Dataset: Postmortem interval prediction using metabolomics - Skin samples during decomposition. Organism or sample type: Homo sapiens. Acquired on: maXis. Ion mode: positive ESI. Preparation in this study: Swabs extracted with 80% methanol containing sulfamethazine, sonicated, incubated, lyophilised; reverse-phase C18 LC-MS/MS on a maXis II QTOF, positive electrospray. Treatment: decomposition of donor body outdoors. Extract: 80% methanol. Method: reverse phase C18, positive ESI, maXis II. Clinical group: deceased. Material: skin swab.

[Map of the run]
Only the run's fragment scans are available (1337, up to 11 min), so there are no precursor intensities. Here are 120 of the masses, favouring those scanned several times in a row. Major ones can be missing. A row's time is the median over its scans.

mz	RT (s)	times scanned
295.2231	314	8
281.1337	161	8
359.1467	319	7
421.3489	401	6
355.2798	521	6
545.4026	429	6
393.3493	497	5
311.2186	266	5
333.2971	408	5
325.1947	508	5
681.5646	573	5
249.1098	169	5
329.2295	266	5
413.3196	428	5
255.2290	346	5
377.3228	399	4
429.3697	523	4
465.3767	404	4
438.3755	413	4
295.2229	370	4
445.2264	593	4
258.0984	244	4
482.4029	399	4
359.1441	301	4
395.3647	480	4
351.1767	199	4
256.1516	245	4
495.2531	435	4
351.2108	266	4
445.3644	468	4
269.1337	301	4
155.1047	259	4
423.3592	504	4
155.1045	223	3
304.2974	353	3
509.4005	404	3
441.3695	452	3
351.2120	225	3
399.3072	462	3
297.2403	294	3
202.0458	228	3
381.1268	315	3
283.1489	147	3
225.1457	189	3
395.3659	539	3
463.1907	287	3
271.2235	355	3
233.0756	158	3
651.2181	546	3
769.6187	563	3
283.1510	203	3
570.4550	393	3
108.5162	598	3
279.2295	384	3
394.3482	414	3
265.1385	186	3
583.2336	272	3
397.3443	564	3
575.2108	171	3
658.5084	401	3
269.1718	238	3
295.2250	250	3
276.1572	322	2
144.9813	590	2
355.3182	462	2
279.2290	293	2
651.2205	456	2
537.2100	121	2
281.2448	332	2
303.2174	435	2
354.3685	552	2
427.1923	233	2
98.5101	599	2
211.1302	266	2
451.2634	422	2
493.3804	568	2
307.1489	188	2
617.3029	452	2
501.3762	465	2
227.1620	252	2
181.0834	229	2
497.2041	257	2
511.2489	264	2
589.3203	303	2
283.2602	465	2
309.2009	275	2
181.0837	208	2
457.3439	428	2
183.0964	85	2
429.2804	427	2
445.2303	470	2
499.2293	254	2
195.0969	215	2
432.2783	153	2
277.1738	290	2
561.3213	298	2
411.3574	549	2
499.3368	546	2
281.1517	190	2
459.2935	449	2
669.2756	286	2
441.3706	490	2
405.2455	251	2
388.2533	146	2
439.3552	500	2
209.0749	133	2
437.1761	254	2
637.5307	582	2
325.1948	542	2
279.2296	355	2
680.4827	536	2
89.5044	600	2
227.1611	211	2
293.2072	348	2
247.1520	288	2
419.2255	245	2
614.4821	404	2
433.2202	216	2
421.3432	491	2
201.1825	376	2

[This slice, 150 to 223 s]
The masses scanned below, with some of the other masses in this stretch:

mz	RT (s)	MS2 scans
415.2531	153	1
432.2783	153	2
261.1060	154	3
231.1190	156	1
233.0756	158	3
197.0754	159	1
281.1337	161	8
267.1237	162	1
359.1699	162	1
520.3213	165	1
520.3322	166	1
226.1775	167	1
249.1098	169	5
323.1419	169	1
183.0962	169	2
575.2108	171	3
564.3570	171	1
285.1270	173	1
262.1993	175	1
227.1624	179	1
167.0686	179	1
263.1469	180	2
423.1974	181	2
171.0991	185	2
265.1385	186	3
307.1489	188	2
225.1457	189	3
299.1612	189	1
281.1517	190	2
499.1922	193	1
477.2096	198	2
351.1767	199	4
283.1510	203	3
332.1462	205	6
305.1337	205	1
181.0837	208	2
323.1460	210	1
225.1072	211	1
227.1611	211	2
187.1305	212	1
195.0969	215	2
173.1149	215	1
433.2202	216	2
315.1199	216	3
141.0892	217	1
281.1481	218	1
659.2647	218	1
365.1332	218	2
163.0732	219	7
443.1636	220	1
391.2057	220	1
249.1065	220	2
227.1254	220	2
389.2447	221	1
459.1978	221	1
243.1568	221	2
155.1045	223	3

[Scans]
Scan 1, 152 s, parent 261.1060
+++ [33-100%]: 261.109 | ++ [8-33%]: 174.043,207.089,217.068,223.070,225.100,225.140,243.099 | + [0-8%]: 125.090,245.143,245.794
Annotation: Tentative composition C13H18NaO4+. Another ion of the same compound would help confirm this.

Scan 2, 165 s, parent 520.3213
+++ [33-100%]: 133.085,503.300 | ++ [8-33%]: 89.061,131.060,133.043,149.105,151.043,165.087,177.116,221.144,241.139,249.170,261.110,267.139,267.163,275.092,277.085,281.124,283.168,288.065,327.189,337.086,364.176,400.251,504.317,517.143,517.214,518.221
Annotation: Neutral losses: NH3 to 503.300. Small ions: 89.061 C4H9O2+. No formula scored well. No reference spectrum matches.

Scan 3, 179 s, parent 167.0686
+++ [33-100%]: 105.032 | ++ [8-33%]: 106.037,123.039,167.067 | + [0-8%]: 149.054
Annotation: [M+H]+ of C9H10O3; best candidate, uncertain: 2-Hydroxyethyl benzoate, O=C(OCCO)c1ccccc1. Confidence 0.65.
Chance of each structure for C9H10O3 [M+H]+:
  0.65 2-Hydroxyethyl benzoate, O=C(OCCO)c1ccccc1
  0.35 none of these
Peaks:
  105.032 C7H5O+

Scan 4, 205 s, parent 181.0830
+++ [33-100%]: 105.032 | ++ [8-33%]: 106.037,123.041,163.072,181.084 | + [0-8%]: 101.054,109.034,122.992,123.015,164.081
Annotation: Reads as inorganic or metal-containing ion. This scan alone may not settle the call. Confidence 0.76.

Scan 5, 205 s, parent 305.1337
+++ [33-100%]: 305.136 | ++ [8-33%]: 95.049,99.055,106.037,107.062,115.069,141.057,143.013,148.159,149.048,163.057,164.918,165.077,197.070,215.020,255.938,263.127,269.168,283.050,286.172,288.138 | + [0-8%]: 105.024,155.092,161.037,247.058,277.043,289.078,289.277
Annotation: Tentative composition C15H22NaO5+. Another ion of the same compound would help confirm this.

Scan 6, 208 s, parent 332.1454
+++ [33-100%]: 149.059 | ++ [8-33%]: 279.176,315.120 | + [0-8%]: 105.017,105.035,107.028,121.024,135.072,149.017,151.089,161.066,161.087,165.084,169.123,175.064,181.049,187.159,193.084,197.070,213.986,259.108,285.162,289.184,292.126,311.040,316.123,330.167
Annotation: Likely Diethylene glycol dibenzoate, O=C(OCCOCCOC(=O)c1ccccc1)c1ccccc1 (C18H18O5, [M+NH4]+). This scan alone may not settle the call. Confidence 0.72.
Chance of each structure for C18H18O5 [M+NH4]+:
  0.72 Diethylene glycol dibenzoate, O=C(OCCOCCOC(=O)c1ccccc1)c1ccccc1
  0.28 none of these
Peaks:
  105.017 C3H5O4+
  149.059 C9H9O2+ (*CCOC(=O)c1ccccc1)
  169.123 C10H17O2+
  181.049 C9H9O4+
  193.084 C11H13O3+ (*CCOCCOC(=O)c1ccccc1)
  315.120 C18H19O5+

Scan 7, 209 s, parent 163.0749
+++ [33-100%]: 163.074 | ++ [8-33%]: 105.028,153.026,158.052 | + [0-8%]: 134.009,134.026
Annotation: The ion is C10H11O2+. This scan alone may not settle the call.

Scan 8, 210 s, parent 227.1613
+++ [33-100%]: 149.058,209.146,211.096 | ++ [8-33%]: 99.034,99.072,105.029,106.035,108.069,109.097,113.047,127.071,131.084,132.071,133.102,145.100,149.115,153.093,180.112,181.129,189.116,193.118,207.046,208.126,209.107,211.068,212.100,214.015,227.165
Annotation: Tentative composition C13H23O3+. This scan alone may not settle the call. Some main peaks are unassigned, so the spectrum may be mixed.

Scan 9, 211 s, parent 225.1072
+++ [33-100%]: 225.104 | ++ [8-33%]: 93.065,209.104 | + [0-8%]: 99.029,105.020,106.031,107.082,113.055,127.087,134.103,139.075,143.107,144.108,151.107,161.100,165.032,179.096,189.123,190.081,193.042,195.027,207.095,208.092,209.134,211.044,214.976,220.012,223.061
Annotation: Possibly a dimer of the ion at 113.055. Neutral losses: C2H2O3 to 151.107, C5H8O4 to 93.065. Small ions: 151.107 C5H15N2O3+. No formula scored well. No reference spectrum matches.

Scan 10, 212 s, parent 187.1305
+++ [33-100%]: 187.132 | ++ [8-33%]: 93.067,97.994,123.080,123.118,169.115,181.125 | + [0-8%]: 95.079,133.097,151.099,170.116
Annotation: The ion is C10H19O3+. This scan alone may not settle the call.

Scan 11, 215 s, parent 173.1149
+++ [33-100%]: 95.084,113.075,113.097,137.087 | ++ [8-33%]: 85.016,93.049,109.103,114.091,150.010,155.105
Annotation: Tentative composition C9H17O3+. This scan alone may not settle the call. Some main peaks are unassigned, so the spectrum may be mixed.

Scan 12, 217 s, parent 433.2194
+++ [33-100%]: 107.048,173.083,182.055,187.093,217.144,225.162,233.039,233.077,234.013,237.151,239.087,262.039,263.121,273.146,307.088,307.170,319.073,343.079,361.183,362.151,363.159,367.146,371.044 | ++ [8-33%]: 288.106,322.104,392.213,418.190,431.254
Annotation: The ion is C24H33O7+. This scan alone may not settle the call. Some main peaks are unassigned, so the spectrum may be mixed.

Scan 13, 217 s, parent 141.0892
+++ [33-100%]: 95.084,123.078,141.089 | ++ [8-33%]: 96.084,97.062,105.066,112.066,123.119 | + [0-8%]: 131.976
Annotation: The ion is C8H13O2+. This scan alone may not settle the call.

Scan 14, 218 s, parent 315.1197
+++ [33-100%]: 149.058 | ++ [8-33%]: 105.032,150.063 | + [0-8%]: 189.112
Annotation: The ion is C18H19O5+. This scan alone may not settle the call. Some main peaks are unassigned, so the spectrum may be mixed.

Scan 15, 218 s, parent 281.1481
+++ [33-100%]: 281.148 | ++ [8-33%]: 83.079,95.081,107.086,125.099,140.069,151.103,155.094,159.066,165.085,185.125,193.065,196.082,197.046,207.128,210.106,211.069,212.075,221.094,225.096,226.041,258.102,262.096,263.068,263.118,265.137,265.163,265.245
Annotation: Tentative composition C14H21N2O4+. This spectrum alone may not be enough to confirm it.

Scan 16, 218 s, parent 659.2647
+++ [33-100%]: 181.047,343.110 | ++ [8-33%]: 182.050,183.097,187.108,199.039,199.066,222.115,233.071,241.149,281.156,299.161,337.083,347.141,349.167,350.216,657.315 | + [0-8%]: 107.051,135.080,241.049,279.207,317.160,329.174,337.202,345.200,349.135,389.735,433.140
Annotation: Tentative composition C34H43O13+. This scan alone may not settle the call. Some main peaks are unassigned, so the spectrum may be mixed.

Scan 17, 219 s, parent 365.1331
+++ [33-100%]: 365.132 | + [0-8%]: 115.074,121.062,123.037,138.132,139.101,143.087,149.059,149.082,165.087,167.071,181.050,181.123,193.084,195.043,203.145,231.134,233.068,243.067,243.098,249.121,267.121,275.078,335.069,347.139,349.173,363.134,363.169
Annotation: Tentative composition C20H22NaO5+. Another ion of the same compound would help confirm this.

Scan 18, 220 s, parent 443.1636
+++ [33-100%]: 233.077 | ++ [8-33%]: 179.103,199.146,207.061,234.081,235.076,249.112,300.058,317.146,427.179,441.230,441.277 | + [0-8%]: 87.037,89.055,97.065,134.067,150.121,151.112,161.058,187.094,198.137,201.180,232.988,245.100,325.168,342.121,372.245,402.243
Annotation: Tentative composition C22H28NaO8+. This scan alone may not settle the call. Confidence 0.67.
Peaks:
  97.065 C6H9O+
  151.112 C10H15O+
  179.103 C9H16NaO2+
  187.094 C7H16NaO4+
  207.061 C9H12NaO4+
  233.077 C11H14NaO4+
  325.168 C17H25O6+

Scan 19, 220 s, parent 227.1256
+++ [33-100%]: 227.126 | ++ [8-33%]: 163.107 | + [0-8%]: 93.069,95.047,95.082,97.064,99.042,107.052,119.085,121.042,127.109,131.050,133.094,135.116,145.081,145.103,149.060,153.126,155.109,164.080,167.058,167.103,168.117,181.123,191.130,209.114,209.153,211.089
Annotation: The ion is C12H19O4+. This scan alone may not settle the call.

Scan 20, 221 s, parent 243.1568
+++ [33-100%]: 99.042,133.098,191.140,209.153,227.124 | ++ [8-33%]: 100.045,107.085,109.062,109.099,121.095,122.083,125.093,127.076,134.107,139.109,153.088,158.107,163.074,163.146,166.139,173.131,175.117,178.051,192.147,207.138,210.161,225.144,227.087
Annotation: Tentative composition C13H23O4+. This scan alone may not settle the call. Some main peaks are unassigned, so the spectrum may be mixed.

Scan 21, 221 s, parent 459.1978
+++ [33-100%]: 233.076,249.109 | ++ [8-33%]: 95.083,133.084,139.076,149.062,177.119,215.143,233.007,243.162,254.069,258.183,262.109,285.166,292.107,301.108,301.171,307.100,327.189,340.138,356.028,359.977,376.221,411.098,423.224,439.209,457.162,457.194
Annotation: Tentative composition C23H32NaO8+. Confidence 0.50.
Peaks:
  139.076 C8H11O2+
  215.143 C15H19O+
  233.076 C11H14NaO4+
  249.109 C12H18NaO4+
  301.108 C17H17O5+

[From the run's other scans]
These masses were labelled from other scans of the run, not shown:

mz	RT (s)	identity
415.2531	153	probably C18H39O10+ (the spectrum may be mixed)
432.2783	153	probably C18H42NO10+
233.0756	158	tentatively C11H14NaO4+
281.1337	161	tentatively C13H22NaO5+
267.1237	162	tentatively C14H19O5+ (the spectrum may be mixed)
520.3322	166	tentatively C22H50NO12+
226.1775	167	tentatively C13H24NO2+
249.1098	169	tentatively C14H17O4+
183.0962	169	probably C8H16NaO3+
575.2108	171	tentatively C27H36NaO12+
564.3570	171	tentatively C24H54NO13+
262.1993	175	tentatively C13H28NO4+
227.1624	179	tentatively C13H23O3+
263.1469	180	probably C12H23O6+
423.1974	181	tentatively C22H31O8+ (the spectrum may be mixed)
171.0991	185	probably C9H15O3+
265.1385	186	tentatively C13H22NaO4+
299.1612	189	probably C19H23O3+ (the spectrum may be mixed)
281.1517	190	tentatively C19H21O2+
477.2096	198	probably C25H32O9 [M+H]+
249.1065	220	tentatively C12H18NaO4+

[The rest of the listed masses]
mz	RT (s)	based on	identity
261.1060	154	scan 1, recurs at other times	tentatively C13H18NaO4+ (perhaps background, or a peak's tail)
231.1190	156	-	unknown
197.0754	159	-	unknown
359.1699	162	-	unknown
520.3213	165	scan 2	unknown
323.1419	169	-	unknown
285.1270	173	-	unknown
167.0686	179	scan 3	tentatively 2-Hydroxyethyl benzoate, C9H10O3 [M+H]+, usually a lab contaminant
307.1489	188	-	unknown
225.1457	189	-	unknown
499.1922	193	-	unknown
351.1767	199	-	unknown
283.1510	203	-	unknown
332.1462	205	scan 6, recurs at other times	likely Diethylene glycol dibenzoate, C18H18O5 [M+NH4]+, usually a lab contaminant (perhaps background, or a peak's tail)
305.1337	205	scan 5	tentatively C15H22NaO5+
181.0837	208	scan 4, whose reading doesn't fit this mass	unknown
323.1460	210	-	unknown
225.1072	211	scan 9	unknown
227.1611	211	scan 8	tentatively C13H23O3+ (the spectrum may be mixed)
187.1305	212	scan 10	probably C10H19O3+
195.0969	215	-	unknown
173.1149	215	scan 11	tentatively C9H17O3+ (the spectrum may be mixed)
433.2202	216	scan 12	probably C24H33O7+ (the spectrum may be mixed)
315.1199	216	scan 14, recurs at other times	probably C18H19O5+ (the spectrum may be mixed) (perhaps background, or a peak's tail)
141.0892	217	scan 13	probably C8H13O2+
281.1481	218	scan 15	tentatively C14H21N2O4+
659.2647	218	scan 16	tentatively C34H43O13+ (the spectrum may be mixed)
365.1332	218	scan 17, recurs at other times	tentatively C20H22NaO5+ (perhaps background, or a peak's tail)
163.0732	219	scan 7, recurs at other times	probably C10H11O2+ (perhaps background, or a peak's tail)
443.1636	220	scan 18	tentatively C22H28NaO8+
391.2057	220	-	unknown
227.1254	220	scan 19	probably C12H19O4+
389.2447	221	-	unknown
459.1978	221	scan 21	tentatively C23H32NaO8+
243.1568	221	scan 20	tentatively C13H23O4+ (the spectrum may be mixed)
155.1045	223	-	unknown